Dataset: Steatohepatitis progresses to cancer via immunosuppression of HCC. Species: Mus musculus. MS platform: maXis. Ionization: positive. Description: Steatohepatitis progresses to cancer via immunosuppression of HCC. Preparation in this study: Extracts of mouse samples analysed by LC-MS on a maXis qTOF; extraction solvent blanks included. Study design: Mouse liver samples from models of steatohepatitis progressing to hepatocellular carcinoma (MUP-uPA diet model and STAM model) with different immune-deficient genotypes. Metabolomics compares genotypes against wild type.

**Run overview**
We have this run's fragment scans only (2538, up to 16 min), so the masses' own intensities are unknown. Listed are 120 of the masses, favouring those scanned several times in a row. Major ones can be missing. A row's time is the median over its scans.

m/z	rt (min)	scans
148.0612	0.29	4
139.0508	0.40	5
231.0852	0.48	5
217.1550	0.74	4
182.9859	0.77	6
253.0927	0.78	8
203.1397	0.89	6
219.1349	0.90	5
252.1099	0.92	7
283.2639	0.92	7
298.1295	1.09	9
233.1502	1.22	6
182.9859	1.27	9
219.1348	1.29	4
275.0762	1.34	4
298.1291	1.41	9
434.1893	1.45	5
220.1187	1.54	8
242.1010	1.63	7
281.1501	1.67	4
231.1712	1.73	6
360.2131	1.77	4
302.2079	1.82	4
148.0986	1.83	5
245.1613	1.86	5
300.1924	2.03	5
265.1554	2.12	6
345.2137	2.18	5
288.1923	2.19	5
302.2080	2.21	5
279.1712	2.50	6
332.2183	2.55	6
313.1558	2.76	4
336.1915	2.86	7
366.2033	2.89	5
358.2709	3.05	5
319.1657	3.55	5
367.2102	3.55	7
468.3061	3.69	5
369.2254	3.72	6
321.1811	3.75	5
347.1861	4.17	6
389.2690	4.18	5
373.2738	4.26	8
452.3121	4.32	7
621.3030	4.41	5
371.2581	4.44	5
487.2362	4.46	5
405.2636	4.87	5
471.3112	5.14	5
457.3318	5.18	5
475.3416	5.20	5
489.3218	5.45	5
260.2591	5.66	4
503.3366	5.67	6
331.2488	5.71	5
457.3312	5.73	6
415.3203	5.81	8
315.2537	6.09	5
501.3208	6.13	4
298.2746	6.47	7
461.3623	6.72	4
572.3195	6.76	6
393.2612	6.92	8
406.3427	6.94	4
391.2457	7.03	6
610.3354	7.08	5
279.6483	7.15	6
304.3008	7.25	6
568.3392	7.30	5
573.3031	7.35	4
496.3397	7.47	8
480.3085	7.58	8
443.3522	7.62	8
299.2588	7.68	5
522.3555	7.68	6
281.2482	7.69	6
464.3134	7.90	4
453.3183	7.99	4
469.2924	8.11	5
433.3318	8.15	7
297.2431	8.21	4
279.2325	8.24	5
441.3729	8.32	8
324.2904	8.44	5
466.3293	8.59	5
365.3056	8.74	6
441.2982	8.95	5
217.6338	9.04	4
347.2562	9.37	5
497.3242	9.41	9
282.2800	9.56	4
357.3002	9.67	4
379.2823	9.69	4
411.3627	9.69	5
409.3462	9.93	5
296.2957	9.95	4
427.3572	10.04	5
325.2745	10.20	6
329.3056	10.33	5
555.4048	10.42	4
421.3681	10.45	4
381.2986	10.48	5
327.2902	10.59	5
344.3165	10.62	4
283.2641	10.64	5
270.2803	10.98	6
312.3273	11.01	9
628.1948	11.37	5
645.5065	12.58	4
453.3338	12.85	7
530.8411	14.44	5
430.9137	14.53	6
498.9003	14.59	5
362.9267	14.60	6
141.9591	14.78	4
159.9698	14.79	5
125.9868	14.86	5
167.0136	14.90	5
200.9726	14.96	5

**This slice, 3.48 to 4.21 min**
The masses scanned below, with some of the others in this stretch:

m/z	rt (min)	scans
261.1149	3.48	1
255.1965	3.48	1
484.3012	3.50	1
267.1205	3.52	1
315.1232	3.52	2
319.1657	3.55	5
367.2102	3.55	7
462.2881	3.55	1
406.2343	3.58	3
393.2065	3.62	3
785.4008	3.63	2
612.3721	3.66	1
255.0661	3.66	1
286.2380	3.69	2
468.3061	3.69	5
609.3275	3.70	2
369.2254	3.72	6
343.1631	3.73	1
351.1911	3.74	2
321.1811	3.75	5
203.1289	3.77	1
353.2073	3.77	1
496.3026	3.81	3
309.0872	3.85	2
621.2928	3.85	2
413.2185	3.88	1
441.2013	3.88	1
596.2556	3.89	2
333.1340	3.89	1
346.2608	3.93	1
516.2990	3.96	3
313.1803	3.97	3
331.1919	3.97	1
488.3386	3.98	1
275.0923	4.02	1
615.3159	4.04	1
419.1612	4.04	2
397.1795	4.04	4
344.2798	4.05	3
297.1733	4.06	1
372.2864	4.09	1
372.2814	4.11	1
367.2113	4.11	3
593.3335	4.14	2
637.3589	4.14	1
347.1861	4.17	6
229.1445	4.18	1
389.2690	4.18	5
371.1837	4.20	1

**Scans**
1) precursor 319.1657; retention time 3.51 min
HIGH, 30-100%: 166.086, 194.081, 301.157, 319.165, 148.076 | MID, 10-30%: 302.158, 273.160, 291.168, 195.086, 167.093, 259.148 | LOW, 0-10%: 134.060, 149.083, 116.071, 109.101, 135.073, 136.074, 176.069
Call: C17H23N2O4+; most likely C17H22N2O4 as [M+H]+. No structure assigned. (p = 0.93).
Peak formulas, by exact mass:
- 319.165 precursor
- 301.157 C17H21N2O3+ (H2O lost)
- 273.160 C16H21N2O2+ (CH2O2 lost)
- 194.081 C10H12NO3+ (C7H11NO lost)
- 166.086 C9H12NO2+ (C8H11NO2 lost)
- 148.076 C9H10NO+ (C8H13NO3 lost)
- 134.060 C8H8NO+ (C9H15NO3 lost)
- 116.071 C5H10NO2+
- 109.101 C8H13+

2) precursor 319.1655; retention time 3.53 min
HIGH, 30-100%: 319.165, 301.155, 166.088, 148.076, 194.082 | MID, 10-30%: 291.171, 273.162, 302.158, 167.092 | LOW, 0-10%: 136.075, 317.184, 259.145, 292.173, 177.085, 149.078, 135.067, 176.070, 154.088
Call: C17H23N2O4+; most likely C17H22N2O4 as [M+H]+. No structure assigned. (p = 0.92).
Peak formulas, by exact mass:
- 319.165 precursor
- 301.155 C17H21N2O3+ (H2O lost)
- 291.171 C16H23N2O3+ (CO lost)
- 273.162 C16H21N2O2+ (CH2O2 lost)
- 259.145 C15H19N2O2+ (C2H4O2 lost)
- 194.082 C10H12NO3+ (C7H11NO lost)
- 176.070 C10H10NO2+ (C7H13NO2 lost)
- 166.088 C9H12NO2+ (C8H11NO2 lost)
- 154.088 C8H12NO2+ (C9H11NO2 lost)
- 148.076 C9H10NO+ (C8H13NO3 lost)
- 136.075 C8H10NO+ (C9H13NO3 lost)
- 135.067 C5H11O4+ (C12H12N2 lost)

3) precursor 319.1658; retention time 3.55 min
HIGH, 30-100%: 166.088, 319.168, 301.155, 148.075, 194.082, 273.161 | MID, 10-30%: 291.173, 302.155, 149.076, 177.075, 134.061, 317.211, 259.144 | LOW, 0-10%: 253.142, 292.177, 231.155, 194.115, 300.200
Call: C17H23N2O4+; most likely C17H22N2O4 as [M+H]+. No structure assigned. (p = 0.92).
Peak formulas, by exact mass:
- 319.168 precursor
- 301.155 C17H21N2O3+ (H2O lost)
- 291.173 C16H23N2O3+ (CO lost)
- 273.161 C16H21N2O2+ (CH2O2 lost)
- 259.144 C15H19N2O2+ (C2H4O2 lost)
- 253.142 C14H21O4+ (C3H2N2 lost)
- 194.082 C10H12NO3+ (C7H11NO lost)
- 166.088 C9H12NO2+ (C8H11NO2 lost)
- 148.075 C9H10NO+ (C8H13NO3 lost)
- 134.061 C8H8NO+ (C9H15NO3 lost)

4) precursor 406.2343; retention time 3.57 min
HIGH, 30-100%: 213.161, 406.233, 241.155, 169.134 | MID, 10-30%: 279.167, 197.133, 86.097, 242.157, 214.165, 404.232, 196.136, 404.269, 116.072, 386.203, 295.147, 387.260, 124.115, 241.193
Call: Ion formula probably C21H32N3O5+. (p = 0.61).
Peak formulas, by exact mass:
- 406.233 precursor
- 295.147 C18H19N2O2+
- 241.193 C13H25N2O2+ (C8H7NO3 lost)
- 241.155 C12H21N2O3+ (C9H11NO2 lost)
- 213.161 C11H21N2O2+ (C10H11NO3 lost)
- 197.133 C15H17+
- 196.136 C11H18NO2+
- 169.134 C9H17N2O+
- 116.072 C5H10NO2+
- 86.097 C5H12N+

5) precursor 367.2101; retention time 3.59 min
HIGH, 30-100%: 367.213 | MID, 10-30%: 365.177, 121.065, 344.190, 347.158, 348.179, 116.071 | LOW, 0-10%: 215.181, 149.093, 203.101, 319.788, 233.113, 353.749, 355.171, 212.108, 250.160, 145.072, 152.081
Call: Ion formula probably C20H31O6+. This scan alone may not settle the call.

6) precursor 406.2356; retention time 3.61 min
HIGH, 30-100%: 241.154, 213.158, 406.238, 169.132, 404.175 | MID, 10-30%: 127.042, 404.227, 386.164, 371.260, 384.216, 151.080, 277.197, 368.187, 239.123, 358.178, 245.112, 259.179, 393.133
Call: Ion formula probably C21H32N3O5+. This scan alone may not settle the call.

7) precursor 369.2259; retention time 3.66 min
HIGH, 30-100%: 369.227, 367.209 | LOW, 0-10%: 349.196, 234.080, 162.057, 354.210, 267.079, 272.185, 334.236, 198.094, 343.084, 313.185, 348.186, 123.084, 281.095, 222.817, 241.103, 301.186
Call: Ion formula probably C20H33O6+. This ion alone may not settle the call.

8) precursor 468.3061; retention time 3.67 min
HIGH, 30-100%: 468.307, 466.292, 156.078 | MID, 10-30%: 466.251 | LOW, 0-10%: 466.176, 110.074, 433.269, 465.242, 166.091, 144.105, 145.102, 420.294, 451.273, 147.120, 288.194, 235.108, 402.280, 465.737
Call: Ion formula probably C24H42N3O6+. This scan alone may not settle the call.

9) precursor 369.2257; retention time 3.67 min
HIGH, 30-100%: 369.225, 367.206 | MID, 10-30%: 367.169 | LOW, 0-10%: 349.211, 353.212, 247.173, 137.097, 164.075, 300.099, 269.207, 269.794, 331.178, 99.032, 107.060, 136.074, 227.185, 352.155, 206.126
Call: Ion formula probably C20H33O6+. This ion alone may not settle the call.

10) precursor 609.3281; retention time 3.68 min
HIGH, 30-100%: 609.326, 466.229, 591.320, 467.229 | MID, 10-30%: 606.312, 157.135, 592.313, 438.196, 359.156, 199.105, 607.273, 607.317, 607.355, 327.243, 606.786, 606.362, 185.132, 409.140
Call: C33H45N4O7+; most likely C33H44N4O7 as [M+H]+. No structure assigned. (p = 0.92). Likely class: Tetrapyrroles and derivatives. This scan alone may not settle the call.
Peak formulas, by exact mass:
- 609.326 precursor
- 591.320 C33H43N4O6+ (H2O lost)
- 467.229 C25H31N4O5+ (C8H14O2 lost)
- 438.196 C25H28NO6+ (C8H17N3O lost)
- 409.140 C22H21N2O6+
- 359.156 C14H23N4O7+
- 199.105 C4H15N4O5+
- 185.132 C14H17+
- 157.135 C8H17N2O+

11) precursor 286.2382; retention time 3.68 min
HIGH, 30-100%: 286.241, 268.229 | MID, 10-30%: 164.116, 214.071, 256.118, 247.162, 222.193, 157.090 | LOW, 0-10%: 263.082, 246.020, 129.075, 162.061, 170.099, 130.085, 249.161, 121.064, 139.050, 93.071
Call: Ion formula probably C16H32NO3+.

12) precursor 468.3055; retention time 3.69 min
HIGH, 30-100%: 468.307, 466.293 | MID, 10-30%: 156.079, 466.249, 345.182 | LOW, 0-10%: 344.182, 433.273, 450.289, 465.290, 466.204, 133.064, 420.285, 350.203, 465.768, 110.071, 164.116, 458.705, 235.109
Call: Ion formula probably C24H42N3O6+. This scan alone may not settle the call.

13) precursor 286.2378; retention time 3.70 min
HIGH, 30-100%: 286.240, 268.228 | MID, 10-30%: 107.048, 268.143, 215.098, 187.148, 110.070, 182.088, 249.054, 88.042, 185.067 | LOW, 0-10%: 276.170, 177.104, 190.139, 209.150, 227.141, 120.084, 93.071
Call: Ion formula probably C16H32NO3+.

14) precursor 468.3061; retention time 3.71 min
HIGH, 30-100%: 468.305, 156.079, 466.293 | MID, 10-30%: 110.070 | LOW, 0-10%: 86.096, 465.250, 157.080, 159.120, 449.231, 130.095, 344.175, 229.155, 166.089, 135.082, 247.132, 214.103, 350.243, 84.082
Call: Ion formula probably C24H42N3O6+. This scan alone may not settle the call. (p = 0.82).
Peak formulas, by exact mass:
- 468.305 precursor
- 350.243 C19H32N3O3+ (C5H10O3 lost)
- 229.155 C11H21N2O3+
- 214.103 C5H16N3O6+
- 135.082 C9H11O+
- 110.070 C5H8N3+
- 86.096 C5H12N+
- 84.082 C5H10N+

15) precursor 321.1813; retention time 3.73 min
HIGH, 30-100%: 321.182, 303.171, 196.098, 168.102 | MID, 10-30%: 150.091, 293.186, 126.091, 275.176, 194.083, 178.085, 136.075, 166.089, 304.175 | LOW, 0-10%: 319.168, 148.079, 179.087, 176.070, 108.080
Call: C17H25N2O4+; most likely C17H24N2O4 as [M+H]+. No structure assigned. (p = 0.94).
Peak formulas, by exact mass:
- 321.182 precursor
- 303.171 C17H23N2O3+ (H2O lost)
- 293.186 C16H25N2O3+ (CO lost)
- 275.176 C16H23N2O2+ (CH2O2 lost)
- 196.098 C10H14NO3+ (C7H11NO lost)
- 194.083 C10H12NO3+ (C7H13NO lost)
- 178.085 C10H12NO2+ (C7H13NO2 lost)
- 176.070 C10H10NO2+ (C7H15NO2 lost)
- 168.102 C9H14NO2+ (C8H11NO2 lost)
- 150.091 C9H12NO+ (C8H13NO3 lost)
- 136.075 C8H10NO+ (C9H15NO3 lost)
- 126.091 C7H12NO+ (C10H13NO3 lost)
- 108.080 C7H10N+

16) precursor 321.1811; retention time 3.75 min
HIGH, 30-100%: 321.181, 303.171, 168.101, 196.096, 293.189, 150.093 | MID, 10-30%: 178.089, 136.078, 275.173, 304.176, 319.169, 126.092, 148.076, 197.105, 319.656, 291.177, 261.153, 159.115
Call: C17H25N2O4+; most likely C17H24N2O4 as [M+H]+. No structure assigned. (p = 0.91).
Peak formulas, by exact mass:
- 321.181 precursor
- 303.171 C17H23N2O3+ (H2O lost)
- 293.189 C16H25N2O3+ (CO lost)
- 196.096 C10H14NO3+ (C7H11NO lost)
- 168.101 C9H14NO2+ (C8H11NO2 lost)
- 150.093 C9H12NO+ (C8H13NO3 lost)
- 148.076 C9H10NO+ (C8H15NO3 lost)
- 126.092 C7H12NO+ (C10H13NO3 lost)

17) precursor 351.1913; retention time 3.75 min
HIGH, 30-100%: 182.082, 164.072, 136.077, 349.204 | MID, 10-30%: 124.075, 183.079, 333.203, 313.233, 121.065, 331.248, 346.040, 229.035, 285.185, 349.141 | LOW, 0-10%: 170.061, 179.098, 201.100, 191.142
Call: C18H27N2O5+; most likely C18H26N2O5 as [M+H]+. No structure assigned. This scan alone may not settle the call. (p = 0.74).
Ranked candidates for C18H26N2O5 [M+H]+:
- CN(C)c1ccc(C(=O)OCC(=O)NC2CCCCC(O)C2)cc1O (in silico): 8%
- CC(=O)c1c(C)[nH]c(C(=O)OC(C)C(=O)N2CC(C)OC(C)C2)c1C: 4%
- something else: 88%
Peak formulas, by exact mass:
- 183.079 C13H11O+
- 182.082 C9H12NO3+ (C9H15NO2 lost)
- 170.061 C11H8NO+
- 164.072 C9H10NO2+ (C9H17NO3 lost)
- 136.077 C8H10NO+
- 124.075 C7H10NO+
- 121.065 C8H9O+

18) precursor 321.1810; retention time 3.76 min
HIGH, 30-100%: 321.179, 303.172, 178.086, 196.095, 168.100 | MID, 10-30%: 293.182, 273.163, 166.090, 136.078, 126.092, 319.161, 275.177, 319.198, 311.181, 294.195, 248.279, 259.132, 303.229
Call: Composition C17H25N2O4+; not identified further. This scan alone may not settle the call.

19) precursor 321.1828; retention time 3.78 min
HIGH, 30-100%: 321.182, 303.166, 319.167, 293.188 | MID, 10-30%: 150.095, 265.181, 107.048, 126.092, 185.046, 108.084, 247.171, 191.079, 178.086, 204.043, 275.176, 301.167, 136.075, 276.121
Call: Composition C17H25N2O4+; not identified further. This scan alone may not settle the call.

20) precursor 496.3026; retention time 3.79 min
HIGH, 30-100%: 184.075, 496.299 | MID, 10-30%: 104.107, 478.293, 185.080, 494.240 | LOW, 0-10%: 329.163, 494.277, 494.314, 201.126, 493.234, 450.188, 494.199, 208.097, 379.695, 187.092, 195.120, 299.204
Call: A weak lead: PC 15:0, C23H46NO8P, [M+H]+. (p = 0.58).
Peak formulas, by exact mass:
- 478.293 C23H45NO7P+ (H2O lost)
- 299.204 C20H27O2+
- 208.097 C11H14NO3+
- 201.126 C14H17O+
- 104.107 C5H14NO+

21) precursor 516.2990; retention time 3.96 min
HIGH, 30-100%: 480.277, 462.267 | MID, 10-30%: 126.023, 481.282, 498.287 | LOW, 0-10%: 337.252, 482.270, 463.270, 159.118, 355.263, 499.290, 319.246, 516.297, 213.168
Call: Tentative: taurohyocholic acid (C26H45NO7S, [M+H]+), CC(CCC(=O)NCCS(=O)(=O)O)C1CCC2C3C(O)C(O)C4CC(O)CCC4(C)C3CCC12C, or a close isomer. (Lipids and lipid-like molecules > Steroids and steroid derivatives).
Peak formulas, by exact mass:
- 516.297 precursor
- 498.287 C26H44NO6S+ (H2O lost)
- 480.277 C26H42NO5S+ (2 H2O lost)
- 462.267 C26H40NO4S+ (3 H2O lost)
- 355.263 C24H35O2+
- 337.252 C24H33O+
- 126.023 C2H8NO3S+

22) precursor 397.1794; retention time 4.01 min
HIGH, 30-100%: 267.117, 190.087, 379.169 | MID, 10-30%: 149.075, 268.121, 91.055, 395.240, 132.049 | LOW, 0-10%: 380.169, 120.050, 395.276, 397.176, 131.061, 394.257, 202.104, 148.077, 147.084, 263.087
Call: C19H29N2O5S+; most likely C19H28N2O5S as [M+H]+. No structure assigned. (p = 0.94).
Ranked candidates for C19H28N2O5S [M+H]+:
- CC(C)(CO)C(O)C(=O)NCCC(=O)NCCSC(=O)Cc1ccccc1 (in silico): 22%
- something else: 78%
Peak formulas, by exact mass:
- 397.176 precursor
- 379.169 C19H27N2O4S+ (H2O lost)
- 267.117 C13H19N2O2S+ (C6H10O3 lost)
- 263.087 C13H15N2O2S+ (C6H14O3 lost)
- 190.087 C11H12NO2+
- 149.075 C5H13N2OS+
- 148.077 C9H10NO+
- 147.084 C7H15OS+
- 132.049 C5H10NOS+
- 131.061 C8H7N2+
- 91.055 C7H7+

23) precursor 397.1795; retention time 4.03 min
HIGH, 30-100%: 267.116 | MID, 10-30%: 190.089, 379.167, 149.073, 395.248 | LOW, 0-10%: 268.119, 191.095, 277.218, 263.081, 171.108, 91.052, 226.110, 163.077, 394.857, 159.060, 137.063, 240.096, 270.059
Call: C19H29N2O5S+; most likely C19H28N2O5S as [M+H]+. No structure assigned. (p = 0.91).
Ranked candidates for C19H28N2O5S [M+H]+:
- CC(C)(CO)C(O)C(=O)NCCC(=O)NCCSC(=O)Cc1ccccc1 (in silico): 22%
- something else: 78%
Peak formulas, by exact mass:
- 379.167 C19H27N2O4S+ (H2O lost)
- 277.218 C18H29O2+ (CN2O3S lost)
- 226.110 C8H20NO4S+ (C11H9NO lost)
- 190.089 C8H16NO2S+
- 159.060 C6H11N2OS+
- 137.063 C5H13O2S+

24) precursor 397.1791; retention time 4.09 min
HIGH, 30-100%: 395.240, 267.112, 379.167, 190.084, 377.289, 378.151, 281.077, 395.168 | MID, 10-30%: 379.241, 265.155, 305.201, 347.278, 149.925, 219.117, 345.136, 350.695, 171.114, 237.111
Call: C19H29N2O5S+; most likely C19H28N2O5S as [M+H]+. No structure assigned. This scan alone may not settle the call. (p = 0.91).
Ranked candidates for C19H28N2O5S [M+H]+:
- CC(C)(CO)C(O)C(=O)NCCC(=O)NCCSC(=O)Cc1ccccc1 (in silico): 19%
- something else: 81%
Peak formulas, by exact mass:
- 379.167 C19H27N2O4S+ (H2O lost)
- 281.077 C16H13N2OS+
- 267.112 C16H15N2O2+
- 265.155 C14H21N2O3+ (C5H8O2S lost)
- 237.111 C13H17O4+ (C6H12N2OS lost)
- 171.114 C8H15N2O2+

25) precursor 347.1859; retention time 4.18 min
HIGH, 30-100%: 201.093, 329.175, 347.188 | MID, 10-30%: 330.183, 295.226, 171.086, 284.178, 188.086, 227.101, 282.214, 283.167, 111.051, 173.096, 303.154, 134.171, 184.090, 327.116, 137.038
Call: Composition C20H27O5+; not identified further. (p = 0.93).
Peak formulas, by exact mass:
- 347.188 precursor
- 329.175 C20H25O4+ (H2O lost)
- 201.093 C13H13O2+ (C7H14O3 lost)
- 173.096 C12H13O+ (C8H14O4 lost)

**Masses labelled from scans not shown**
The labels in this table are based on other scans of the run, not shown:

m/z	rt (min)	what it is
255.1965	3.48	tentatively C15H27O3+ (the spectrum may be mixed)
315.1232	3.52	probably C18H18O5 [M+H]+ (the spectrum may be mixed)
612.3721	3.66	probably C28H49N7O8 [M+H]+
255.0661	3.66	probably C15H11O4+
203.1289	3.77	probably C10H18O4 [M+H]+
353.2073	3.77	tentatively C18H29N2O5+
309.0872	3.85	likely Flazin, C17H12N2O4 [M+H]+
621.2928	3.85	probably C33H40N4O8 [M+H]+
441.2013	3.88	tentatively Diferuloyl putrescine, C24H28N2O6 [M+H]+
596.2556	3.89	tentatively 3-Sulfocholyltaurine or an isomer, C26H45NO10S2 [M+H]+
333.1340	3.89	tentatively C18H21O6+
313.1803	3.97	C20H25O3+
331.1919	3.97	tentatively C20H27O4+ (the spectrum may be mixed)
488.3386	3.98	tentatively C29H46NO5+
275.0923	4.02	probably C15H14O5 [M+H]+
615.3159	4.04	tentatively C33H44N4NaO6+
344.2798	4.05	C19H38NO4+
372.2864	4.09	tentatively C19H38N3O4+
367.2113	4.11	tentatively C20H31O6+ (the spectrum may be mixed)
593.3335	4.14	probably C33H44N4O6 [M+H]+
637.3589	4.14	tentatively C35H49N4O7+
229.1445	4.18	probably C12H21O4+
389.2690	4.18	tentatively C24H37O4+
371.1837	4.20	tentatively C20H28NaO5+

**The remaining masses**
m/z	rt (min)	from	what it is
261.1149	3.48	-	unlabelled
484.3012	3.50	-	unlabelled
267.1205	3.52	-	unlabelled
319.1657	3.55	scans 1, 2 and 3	probably C17H22N2O4 [M+H]+
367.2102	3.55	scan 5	tentatively C20H31O6+
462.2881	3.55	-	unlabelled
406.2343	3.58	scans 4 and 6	tentatively C21H32N3O5+
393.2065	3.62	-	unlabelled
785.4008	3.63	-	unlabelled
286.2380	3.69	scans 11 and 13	tentatively C16H32NO3+
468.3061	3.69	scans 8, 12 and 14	tentatively C24H42N3O6+
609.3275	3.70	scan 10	probably C33H44N4O7 [M+H]+
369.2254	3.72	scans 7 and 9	tentatively C20H33O6+
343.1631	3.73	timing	probably [M+Na]+ of the molecule that gives 321.1811 (C17H24N2O4)
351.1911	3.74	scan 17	probably C18H26N2O5 [M+H]+
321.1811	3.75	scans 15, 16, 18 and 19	probably C17H24N2O4 [M+H]+
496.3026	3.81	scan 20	tentatively PC 15:0, C23H46NO8P [M+H]+
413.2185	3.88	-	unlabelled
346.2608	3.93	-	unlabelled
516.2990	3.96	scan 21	tentatively taurohyocholic acid or an isomer, C26H45NO7S [M+H]+
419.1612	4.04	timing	probably [M+Na]+ of the molecule that gives 397.1795 (C19H28N2O5S)
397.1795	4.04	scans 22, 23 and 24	probably C19H28N2O5S [M+H]+
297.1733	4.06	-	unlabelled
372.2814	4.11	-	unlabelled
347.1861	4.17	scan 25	C20H27O5+

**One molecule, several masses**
- At 3.75 min, 2 masses probably come from one molecule, C17H24N2O4: 321.1811 [M+H]+ and 343.1631 [M+Na]+.
- At 4.04 min, 2 masses probably come from one molecule, C19H28N2O5S: 397.1795 [M+H]+ and 419.1612 [M+Na]+.